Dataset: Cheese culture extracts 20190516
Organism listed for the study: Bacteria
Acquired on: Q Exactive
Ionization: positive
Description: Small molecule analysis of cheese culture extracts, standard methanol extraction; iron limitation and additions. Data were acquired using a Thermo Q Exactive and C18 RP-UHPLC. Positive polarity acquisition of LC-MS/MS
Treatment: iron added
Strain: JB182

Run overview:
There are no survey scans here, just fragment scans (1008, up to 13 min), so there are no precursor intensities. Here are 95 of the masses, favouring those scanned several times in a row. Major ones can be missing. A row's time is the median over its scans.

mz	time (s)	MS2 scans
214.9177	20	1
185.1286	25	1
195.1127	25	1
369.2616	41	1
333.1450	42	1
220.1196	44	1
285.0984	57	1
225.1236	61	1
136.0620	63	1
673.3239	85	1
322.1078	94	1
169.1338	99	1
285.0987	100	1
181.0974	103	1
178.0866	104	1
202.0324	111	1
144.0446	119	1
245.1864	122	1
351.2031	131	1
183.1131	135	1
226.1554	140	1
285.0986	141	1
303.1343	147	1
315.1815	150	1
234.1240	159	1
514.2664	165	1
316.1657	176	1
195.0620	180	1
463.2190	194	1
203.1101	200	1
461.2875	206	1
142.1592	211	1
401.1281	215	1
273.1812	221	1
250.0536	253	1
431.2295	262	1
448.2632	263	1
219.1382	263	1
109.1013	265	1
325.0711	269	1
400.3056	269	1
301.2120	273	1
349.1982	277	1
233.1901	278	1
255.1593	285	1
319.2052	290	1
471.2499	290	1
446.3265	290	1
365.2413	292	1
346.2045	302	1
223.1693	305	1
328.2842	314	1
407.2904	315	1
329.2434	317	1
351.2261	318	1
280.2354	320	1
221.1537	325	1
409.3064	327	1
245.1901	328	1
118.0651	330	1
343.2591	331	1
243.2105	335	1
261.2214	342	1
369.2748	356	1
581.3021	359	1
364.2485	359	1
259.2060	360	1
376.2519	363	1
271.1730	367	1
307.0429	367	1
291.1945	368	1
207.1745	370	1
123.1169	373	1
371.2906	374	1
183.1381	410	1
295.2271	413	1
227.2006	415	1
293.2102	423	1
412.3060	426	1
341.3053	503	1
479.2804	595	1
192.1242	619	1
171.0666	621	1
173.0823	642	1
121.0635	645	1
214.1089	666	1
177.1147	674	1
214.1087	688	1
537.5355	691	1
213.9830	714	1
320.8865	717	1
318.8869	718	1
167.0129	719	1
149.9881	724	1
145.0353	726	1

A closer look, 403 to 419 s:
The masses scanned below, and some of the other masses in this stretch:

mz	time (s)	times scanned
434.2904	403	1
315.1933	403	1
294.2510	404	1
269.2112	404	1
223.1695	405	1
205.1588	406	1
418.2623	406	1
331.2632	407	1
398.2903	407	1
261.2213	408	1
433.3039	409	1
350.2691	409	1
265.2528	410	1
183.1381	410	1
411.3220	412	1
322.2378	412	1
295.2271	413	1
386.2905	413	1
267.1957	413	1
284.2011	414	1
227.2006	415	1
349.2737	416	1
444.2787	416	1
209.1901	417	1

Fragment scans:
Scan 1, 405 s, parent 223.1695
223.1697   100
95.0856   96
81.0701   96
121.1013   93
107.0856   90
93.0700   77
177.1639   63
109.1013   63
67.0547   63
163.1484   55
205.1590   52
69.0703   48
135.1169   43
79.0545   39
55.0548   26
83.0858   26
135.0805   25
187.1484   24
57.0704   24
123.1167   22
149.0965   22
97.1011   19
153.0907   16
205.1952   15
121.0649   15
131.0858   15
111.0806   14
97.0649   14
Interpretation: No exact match. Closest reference: b-Caryophyllene oxide, C=C1CCC2OC2(C)CCC2C1CC2(C)C ([M+H]+ 221.1900), shifted by +1.9793 (+O -CH2). Ion C14H23O2+, neutral C14H22O2. The formula is firmer than the structure.
Peak formulas, by exact mass:
55.0548 C4H7+
57.0704 C4H9+
67.0547 C5H7+
69.0703 C5H9+
79.0545 C6H7+
81.0701 C6H9+
83.0858 C6H11+
93.0700 C7H9+
95.0856 C7H11+
97.0649 C6H9O+
97.1011 C7H13+
107.0856 C8H11+
109.1013 C8H13+
111.0806 C7H11O+
121.0649 C8H9O+
121.1013 C9H13+
123.1167 C9H15+
135.0805 C9H11O+
135.1169 C10H15+
149.0965 C10H13O+
153.0907 C9H13O2+
163.1484 C12H19+
177.1639 C13H21+
205.1590 C14H21O+
223.1697 C14H23O2+ (precursor)

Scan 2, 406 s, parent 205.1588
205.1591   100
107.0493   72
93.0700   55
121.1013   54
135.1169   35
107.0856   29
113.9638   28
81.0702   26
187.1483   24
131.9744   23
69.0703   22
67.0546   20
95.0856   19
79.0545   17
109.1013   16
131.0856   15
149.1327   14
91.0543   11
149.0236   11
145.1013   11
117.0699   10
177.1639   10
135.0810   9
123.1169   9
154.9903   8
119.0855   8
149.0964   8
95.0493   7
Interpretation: Appears at about the same time as scan 1, and the two masses fit one molecule, C14H22O2, as [M+H]+ there and [M+H-H2O]+ here. That would make the ion C14H21O+.
Peak formulas, by exact mass:
67.0546 C5H7+
69.0703 C5H9+
79.0545 C6H7+
81.0702 C6H9+
91.0543 C7H7+
93.0700 C7H9+
95.0493 C6H7O+
95.0856 C7H11+
107.0493 C7H7O+
107.0856 C8H11+
109.1013 C8H13+
117.0699 C9H9+
119.0855 C9H11+
121.1013 C9H13+
123.1169 C9H15+
131.0856 C10H11+
135.0810 C9H11O+
135.1169 C10H15+
145.1013 C11H13+
149.0964 C10H13O+
149.1327 C11H17+
177.1639 C13H21+
187.1483 C14H19+
205.1591 C14H21O+ (precursor)

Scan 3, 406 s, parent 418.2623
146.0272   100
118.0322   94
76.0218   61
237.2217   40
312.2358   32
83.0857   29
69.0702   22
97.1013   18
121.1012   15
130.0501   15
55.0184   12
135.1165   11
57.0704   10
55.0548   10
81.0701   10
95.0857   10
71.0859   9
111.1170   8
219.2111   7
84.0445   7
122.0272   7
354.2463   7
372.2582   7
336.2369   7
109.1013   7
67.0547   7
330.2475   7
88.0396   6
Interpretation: Likely formula C21H39NO5S ([M+H]+, ion C21H40NO5S+). (p = 0.99). Likely class: Carboxylic acids and derivatives.
Peak formulas, by exact mass:
55.0184 C3H3O+
55.0548 C4H7+
57.0704 C4H9+
67.0547 C5H7+
69.0702 C5H9+
71.0859 C5H11+
76.0218 C2H6NS+
81.0701 C6H9+
83.0857 C6H11+
84.0445 C4H6NO+
88.0396 C3H6NO2+
95.0857 C7H11+
97.1013 C7H13+
109.1013 C8H13+
111.1170 C8H15+
118.0322 C4H8NOS+
121.1012 C9H13+
122.0272 C3H8NO2S+
130.0501 C5H8NO3+
135.1165 C10H15+
146.0272 C5H8NO2S+
219.2111 C16H27+
237.2217 C16H29O+
312.2358 C18H34NOS+
330.2475 C18H36NO2S+
336.2369 C20H34NOS+
354.2463 C20H36NO2S+
372.2582 C20H38NO3S+
Candidates for C21H39NO5S [M+H]+, with the chance of each:
CCCCCCCCCCCCCC(CC(=O)O)SCC(NC(C)=O)C(=O)O (in silico) 0.11
CCCCCCCCCCCCCC(O)CC(=O)SCC(NC(C)=O)C(=O)O (in silico) 0.04
CCCCCCCC(SCC(NC(C)=O)C(=O)O)C(CCCCCC)C(=O)O (in silico) 0.04
not listed 0.81

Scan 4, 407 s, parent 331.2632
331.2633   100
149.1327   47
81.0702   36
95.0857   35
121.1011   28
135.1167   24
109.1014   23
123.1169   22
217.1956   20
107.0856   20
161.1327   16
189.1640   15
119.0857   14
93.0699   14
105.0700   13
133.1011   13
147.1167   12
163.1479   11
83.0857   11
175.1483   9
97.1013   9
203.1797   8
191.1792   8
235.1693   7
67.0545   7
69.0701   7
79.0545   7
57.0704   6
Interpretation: Tentative: FA 22:5 (C22H34O2, [M+H]+).
Peak formulas, by exact mass:
79.0545 C6H7+
81.0702 C6H9+
83.0857 C6H11+
93.0699 C7H9+
95.0857 C7H11+
97.1013 C7H13+
105.0700 C8H9+
107.0856 C8H11+
109.1014 C8H13+
119.0857 C9H11+
121.1011 C9H13+
123.1169 C9H15+
133.1011 C10H13+
135.1167 C10H15+
147.1167 C11H15+
149.1327 C11H17+
161.1327 C12H17+
163.1479 C12H19+
175.1483 C13H19+
189.1640 C14H21+
203.1797 C15H23+
217.1956 C16H25+
235.1693 C15H23O2+
331.2633 C22H35O2+ (precursor)

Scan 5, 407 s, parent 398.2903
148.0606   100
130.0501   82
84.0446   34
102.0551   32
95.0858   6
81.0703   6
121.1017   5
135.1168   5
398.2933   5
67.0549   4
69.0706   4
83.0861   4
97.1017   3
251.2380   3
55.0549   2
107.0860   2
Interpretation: A weak lead: FA 17:1 amide of glutamic acid, C22H39NO5, [M+H]+. (p = 0.53).
Peak formulas, by exact mass:
67.0549 C5H7+
69.0706 C5H9+
81.0703 C6H9+
83.0861 C6H11+
84.0446 C4H6NO+
95.0858 C7H11+
102.0551 C4H8NO2+
121.1017 C9H13+
130.0501 C5H8NO3+
135.1168 C10H15+
148.0606 C5H10NO4+
398.2933 C22H40NO5+ (precursor)

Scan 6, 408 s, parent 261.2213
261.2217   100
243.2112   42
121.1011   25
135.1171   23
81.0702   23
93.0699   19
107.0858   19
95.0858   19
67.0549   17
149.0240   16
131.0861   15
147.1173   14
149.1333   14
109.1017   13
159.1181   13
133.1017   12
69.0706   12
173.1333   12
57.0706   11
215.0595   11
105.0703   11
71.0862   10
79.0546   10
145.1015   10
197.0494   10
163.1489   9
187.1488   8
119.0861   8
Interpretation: Losses from the precursor: H2O to 243.2112. By mass alone: 163.1489 C12H19+, 147.1173 C11H15+, 145.1015 C11H13+, 135.1171 C10H15+, 133.1017 C10H13+, 131.0861 C10H11+, 121.1011 C9H13+, 119.0861 C9H11+, 109.1017 C8H13+, 107.0858 C8H11+, 105.0703 C8H9+, 95.0858 C7H11+, 93.0699 C7H9+, 81.0702 C6H9+, 79.0546 C6H7+, 71.0862 C5H11+. No formula scored well. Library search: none.

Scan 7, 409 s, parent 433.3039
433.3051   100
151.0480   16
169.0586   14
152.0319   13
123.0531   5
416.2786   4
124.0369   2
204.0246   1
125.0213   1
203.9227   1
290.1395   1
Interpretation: Probably FA 18:1 amide of glutamine, C23H42N2O4, as [M+Na]+. (p = 0.74).
Peak formulas, by exact mass:
123.0531 C4H8N2NaO+
124.0369 C4H7NNaO2+
125.0213 C4H6NaO3+
151.0480 C5H8N2NaO2+
152.0319 C5H7NNaO3+
169.0586 C5H10N2NaO3+
416.2786 C23H39NNaO4+
433.3051 C23H42N2NaO4+ (precursor)

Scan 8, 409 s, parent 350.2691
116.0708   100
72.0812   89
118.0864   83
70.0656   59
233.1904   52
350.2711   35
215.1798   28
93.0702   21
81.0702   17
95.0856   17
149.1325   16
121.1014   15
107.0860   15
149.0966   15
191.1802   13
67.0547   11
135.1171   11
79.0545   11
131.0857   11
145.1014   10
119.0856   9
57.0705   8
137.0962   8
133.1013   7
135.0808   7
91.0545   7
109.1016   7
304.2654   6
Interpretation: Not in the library, but it fragments like FA 14:2 amide of valine offset by +26.0157 = +C2H2. That gives C21H35NO3 ([M+H]+). Treat the relationship as a lead only.
Peak formulas, by exact mass:
57.0705 C4H9+
67.0547 C5H7+
72.0812 C4H10N+
79.0545 C6H7+
81.0702 C6H9+
91.0545 C7H7+
93.0702 C7H9+
95.0856 C7H11+
107.0860 C8H11+
109.1016 C8H13+
118.0864 C5H12NO2+
119.0856 C9H11+
121.1014 C9H13+
131.0857 C10H11+
133.1013 C10H13+
135.1171 C10H15+
137.0962 C9H13O+
145.1014 C11H13+
149.0966 C10H13O+
149.1325 C11H17+
215.1798 C16H23+
233.1904 C16H25O+
350.2711 C21H36NO3+ (precursor)

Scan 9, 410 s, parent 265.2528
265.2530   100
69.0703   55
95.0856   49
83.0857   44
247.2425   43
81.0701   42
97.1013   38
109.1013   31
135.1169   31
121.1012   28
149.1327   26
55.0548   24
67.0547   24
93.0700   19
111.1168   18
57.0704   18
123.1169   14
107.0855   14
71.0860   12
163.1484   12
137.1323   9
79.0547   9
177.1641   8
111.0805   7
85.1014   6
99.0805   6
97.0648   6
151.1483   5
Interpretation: C18H34O2, seen as [M+H-H2O]+: FA 18:1. Double-bond position and branching are not determined.
Peak formulas, by exact mass:
55.0548 C4H7+
57.0704 C4H9+
67.0547 C5H7+
69.0703 C5H9+
71.0860 C5H11+
79.0547 C6H7+
81.0701 C6H9+
83.0857 C6H11+
85.1014 C6H13+
93.0700 C7H9+
95.0856 C7H11+
97.0648 C6H9O+
97.1013 C7H13+
99.0805 C6H11O+
107.0855 C8H11+
109.1013 C8H13+
111.0805 C7H11O+
111.1168 C8H15+
121.1012 C9H13+
123.1169 C9H15+
135.1169 C10H15+
137.1323 C10H17+
149.1327 C11H17+
151.1483 C11H19+
163.1484 C12H19+
177.1641 C13H21+
247.2425 C18H31+
265.2530 C18H33O+ (precursor)

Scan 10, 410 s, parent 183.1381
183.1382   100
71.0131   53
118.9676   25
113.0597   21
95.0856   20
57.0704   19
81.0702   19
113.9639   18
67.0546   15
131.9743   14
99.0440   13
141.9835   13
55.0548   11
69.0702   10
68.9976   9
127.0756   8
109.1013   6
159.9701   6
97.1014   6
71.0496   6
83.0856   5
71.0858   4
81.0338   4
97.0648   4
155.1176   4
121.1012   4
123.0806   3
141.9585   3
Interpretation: Likely formula C11H18O2 ([M+H]+, ion C11H19O2+). (p = 0.92).
Peak formulas, by exact mass:
55.0548 C4H7+
57.0704 C4H9+
67.0546 C5H7+
68.9976 C3HO2+
69.0702 C5H9+
71.0131 C3H3O2+
71.0496 C4H7O+
71.0858 C5H11+
81.0338 C5H5O+
81.0702 C6H9+
83.0856 C6H11+
95.0856 C7H11+
97.0648 C6H9O+
97.1014 C7H13+
99.0440 C5H7O2+
109.1013 C8H13+
113.0597 C6H9O2+
121.1012 C9H13+
123.0806 C8H11O+
127.0756 C7H11O2+
183.1382 C11H19O2+ (precursor)
Candidates for C11H18O2 [M+H]+, with the chance of each:
2-hexyl-2,3-dihydropyran-4-one, CCCCCCC1CC(=O)C=CO1 0.18
4-hexyl-3-hydroxycyclopent-2-en-1-one, CCCCCCC1CC(=O)C=C1O 0.04
3-methyl-2-pentyl-2,3-dihydropyran-4-one, CCCCCC1OC=CC(=O)C1C 0.04
2-methyl-2-pentyl-3H-pyran-4-one, CCCCCC1(C)CC(=O)C=CO1 0.04
not listed 0.70

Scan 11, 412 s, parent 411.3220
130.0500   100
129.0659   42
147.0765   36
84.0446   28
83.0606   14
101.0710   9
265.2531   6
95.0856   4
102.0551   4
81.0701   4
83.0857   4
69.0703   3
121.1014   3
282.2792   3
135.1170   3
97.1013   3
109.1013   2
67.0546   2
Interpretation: Comes out with scan 7, and the two masses fit one molecule, C23H42N2O4, as [M+Na]+ there and [M+H]+ here. A weak lead: FA 18:1 amide of glutamine, C23H42N2O4, [M+H]+. (p = 0.53).
Peak formulas, by exact mass:
83.0606 C4H7N2+
84.0446 C4H6NO+
95.0856 C7H11+
101.0710 C4H9N2O+
102.0551 C4H8NO2+
129.0659 C5H9N2O2+
130.0500 C5H8NO3+
147.0765 C5H11N2O3+
265.2531 C18H33O+

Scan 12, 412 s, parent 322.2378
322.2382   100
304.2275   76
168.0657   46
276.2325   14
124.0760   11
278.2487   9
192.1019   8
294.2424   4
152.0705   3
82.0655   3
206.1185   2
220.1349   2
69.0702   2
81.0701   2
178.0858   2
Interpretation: Likely formula C19H31NO3 ([M+H]+, ion C19H32NO3+). (p = 0.82).
Peak formulas, by exact mass:
124.0760 C7H10NO+
168.0657 C8H10NO3+
192.1019 C11H14NO2+
276.2325 C18H30NO+
278.2487 C18H32NO+
294.2424 C18H32NO2+
304.2275 C19H30NO2+
322.2382 C19H32NO3+ (precursor)

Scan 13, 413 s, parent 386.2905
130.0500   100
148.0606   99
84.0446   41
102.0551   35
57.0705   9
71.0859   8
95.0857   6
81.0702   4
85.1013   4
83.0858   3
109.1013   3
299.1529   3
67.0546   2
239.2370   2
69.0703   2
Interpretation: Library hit: CCCCCCCCCCCCCCCC(=O)NC(CCC(=O)O)C(=O)O; C21H39NO5; [M+H]+. Branching and double-bond position are not determined by this spectrum.
Peak formulas, by exact mass:
81.0702 C6H9+
83.0858 C6H11+
84.0446 C4H6NO+
85.1013 C6H13+
95.0857 C7H11+
102.0551 C4H8NO2+
109.1013 C8H13+
130.0500 C5H8NO3+
148.0606 C5H10NO4+
239.2370 C16H31O+

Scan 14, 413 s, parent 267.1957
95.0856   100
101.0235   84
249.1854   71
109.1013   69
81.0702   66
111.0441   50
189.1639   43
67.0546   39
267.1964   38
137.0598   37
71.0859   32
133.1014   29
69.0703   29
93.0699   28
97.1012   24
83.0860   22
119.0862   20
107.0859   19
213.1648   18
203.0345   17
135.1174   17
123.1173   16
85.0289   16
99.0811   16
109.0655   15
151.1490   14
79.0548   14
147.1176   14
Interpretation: Ion formula C16H27O3+; adduct and structure open. (p = 0.99).
Peak formulas, by exact mass:
67.0546 C5H7+
69.0703 C5H9+
71.0859 C5H11+
79.0548 C6H7+
81.0702 C6H9+
83.0860 C6H11+
85.0289 C4H5O2+
93.0699 C7H9+
95.0856 C7H11+
97.1012 C7H13+
99.0811 C6H11O+
101.0235 C4H5O3+
107.0859 C8H11+
109.0655 C7H9O+
109.1013 C8H13+
111.0441 C6H7O2+
119.0862 C9H11+
123.1173 C9H15+
133.1014 C10H13+
135.1174 C10H15+
137.0598 C8H9O2+
147.1176 C11H15+
151.1490 C11H19+
189.1639 C14H21+
213.1648 C16H21+
249.1854 C16H25O2+
267.1964 C16H27O3+ (precursor)

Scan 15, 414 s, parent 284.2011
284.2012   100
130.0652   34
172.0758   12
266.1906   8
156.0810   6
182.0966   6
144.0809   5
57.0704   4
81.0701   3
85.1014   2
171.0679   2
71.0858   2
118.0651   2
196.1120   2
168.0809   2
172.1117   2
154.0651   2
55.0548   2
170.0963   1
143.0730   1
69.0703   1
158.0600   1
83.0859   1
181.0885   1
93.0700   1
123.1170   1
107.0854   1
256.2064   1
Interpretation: Ion formula C19H26NO+; adduct and structure open. (p = 0.99).
Peak formulas, by exact mass:
55.0548 C4H7+
57.0704 C4H9+
71.0858 C5H11+
81.0701 C6H9+
85.1014 C6H13+
118.0651 C8H8N+
130.0652 C9H8N+
144.0809 C10H10N+
154.0651 C11H8N+
156.0810 C11H10N+
168.0809 C12H10N+
170.0963 C12H12N+
172.0758 C11H10NO+
172.1117 C12H14N+
182.0966 C13H12N+
196.1120 C14H14N+
266.1906 C19H24N+
284.2012 C19H26NO+ (precursor)

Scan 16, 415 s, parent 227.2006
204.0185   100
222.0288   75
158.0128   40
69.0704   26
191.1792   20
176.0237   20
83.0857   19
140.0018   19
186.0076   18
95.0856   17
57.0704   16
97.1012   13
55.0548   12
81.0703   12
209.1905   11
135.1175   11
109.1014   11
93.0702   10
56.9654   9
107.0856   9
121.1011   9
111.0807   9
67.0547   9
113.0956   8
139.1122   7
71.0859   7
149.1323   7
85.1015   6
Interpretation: Ion formula C14H27O2+; adduct and structure open. Much of the strong signal is not assigned to this ion.

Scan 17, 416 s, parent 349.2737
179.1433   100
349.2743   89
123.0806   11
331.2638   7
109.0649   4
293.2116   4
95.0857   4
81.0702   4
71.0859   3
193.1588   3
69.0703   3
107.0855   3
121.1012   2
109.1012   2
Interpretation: [M+H]+ of C22H36O3; a weak lead is 12,15-Epoxy-13,14-dimethyleicosa-10,12,14-trienoic acid, CCCCCc1oc(C=CCCCCCCCCC(=O)O)c(C)c1C or something close to it. (p = 0.52).
Peak formulas, by exact mass:
95.0857 C7H11+
109.0649 C7H9O+
123.0806 C8H11O+
179.1433 C12H19O+
293.2116 C18H29O3+
331.2638 C22H35O2+
349.2743 C22H37O3+ (precursor)
Candidates for C22H36O3 [M+H]+, with the chance of each:
12,15-Epoxy-13,14-dimethyleicosa-10,12,14-trienoic acid, CCCCCc1oc(C=CCCCCCCCCC(=O)O)c(C)c1C 0.44
not listed 0.56

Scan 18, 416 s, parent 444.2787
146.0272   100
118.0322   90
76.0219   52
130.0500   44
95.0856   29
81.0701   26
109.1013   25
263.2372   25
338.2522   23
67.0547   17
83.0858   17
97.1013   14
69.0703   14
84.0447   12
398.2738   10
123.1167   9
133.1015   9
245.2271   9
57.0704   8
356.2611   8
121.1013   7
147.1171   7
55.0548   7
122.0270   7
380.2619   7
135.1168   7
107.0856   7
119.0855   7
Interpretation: Best ion formula, uncertain: C23H42NO5S+. (p = 0.54).
Peak formulas, by exact mass:
55.0548 C4H7+
57.0704 C4H9+
67.0547 C5H7+
69.0703 C5H9+
76.0219 C2H6NS+
81.0701 C6H9+
83.0858 C6H11+
84.0447 C4H6NO+
95.0856 C7H11+
97.1013 C7H13+
107.0856 C8H11+
109.1013 C8H13+
118.0322 C4H8NOS+
119.0855 C9H11+
121.1013 C9H13+
122.0270 C3H8NO2S+
123.1167 C9H15+
130.0500 C5H8NO3+
133.1015 C10H13+
135.1168 C10H15+
146.0272 C5H8NO2S+
147.1171 C11H15+
245.2271 C18H29+
263.2372 C18H31O+
338.2522 C20H36NOS+
356.2611 C20H38NO2S+
380.2619 C22H38NO2S+
398.2738 C22H40NO3S+

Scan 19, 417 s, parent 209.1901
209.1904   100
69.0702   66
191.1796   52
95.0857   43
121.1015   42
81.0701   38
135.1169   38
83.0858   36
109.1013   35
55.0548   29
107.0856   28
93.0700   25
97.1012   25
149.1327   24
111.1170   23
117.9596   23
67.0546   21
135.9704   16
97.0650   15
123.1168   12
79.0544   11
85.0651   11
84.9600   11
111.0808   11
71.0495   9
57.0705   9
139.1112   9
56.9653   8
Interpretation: Ion formula C14H25O+; adduct and structure open. (p = 1.00). Likely class: Fatty Acyls.
Peak formulas, by exact mass:
55.0548 C4H7+
57.0705 C4H9+
67.0546 C5H7+
69.0702 C5H9+
71.0495 C4H7O+
79.0544 C6H7+
81.0701 C6H9+
83.0858 C6H11+
85.0651 C5H9O+
93.0700 C7H9+
95.0857 C7H11+
97.0650 C6H9O+
97.1012 C7H13+
107.0856 C8H11+
109.1013 C8H13+
111.0808 C7H11O+
111.1170 C8H15+
121.1015 C9H13+
123.1168 C9H15+
135.1169 C10H15+
139.1112 C9H15O+
149.1327 C11H17+
191.1796 C14H23+
209.1904 C14H25O+ (precursor)

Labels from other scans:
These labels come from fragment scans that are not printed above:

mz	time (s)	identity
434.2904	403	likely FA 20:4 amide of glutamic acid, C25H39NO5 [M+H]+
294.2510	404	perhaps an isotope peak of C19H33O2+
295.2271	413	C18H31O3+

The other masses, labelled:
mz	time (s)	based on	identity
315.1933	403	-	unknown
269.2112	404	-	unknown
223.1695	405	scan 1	probably C14H22O2 [M+H]+
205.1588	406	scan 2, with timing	probably [M+H-H2O]+ of the molecule that gives 223.1695 (C14H22O2)
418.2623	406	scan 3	probably C21H39NO5S [M+H]+
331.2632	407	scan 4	tentatively FA 22:5 or an isomer, C22H34O2 [M+H]+
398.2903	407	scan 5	tentatively FA 17:1 amide of glutamic acid, C22H39NO5 [M+H]+
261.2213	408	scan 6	unknown
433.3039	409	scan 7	likely FA 18:1 amide of glutamine, C23H42N2O4 [M+Na]+
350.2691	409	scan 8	probably C21H35NO3 [M+H]+
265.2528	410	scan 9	putatively FA 18:1, C18H34O2 [M+H-H2O]+
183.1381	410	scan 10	probably C11H18O2 [M+H]+
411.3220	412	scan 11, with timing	probably [M+H]+ of the molecule that gives 433.3039 (likely FA 18:1 amide of glutamine)
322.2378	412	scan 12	probably C19H31NO3 [M+H]+
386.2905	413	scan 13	putatively CCCCCCCCCCCCCCCC(=O)NC(CCC(=O)O)C(=O)O or an isomer, C21H39NO5 [M+H]+
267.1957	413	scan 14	C16H27O3+
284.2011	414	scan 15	C19H26NO+
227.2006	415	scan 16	probably C14H27O2+ (the spectrum may be mixed)
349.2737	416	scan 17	tentatively 12,15-Epoxy-13,14-dimethyleicosa-10,12,14-trienoic acid or an isomer, C22H36O3 [M+H]+
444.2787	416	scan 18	tentatively C23H42NO5S+
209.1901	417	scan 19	C14H25O+

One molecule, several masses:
- At 405 s, 2 masses probably come from one molecule, C14H22O2: 223.1695 [M+H]+ and 205.1588 [M+H-H2O]+.
- At 409 s, 2 masses probably come from one molecule, likely FA 18:1 amide of glutamine (C23H42N2O4): 433.3039 [M+Na]+ and 411.3220 [M+H]+.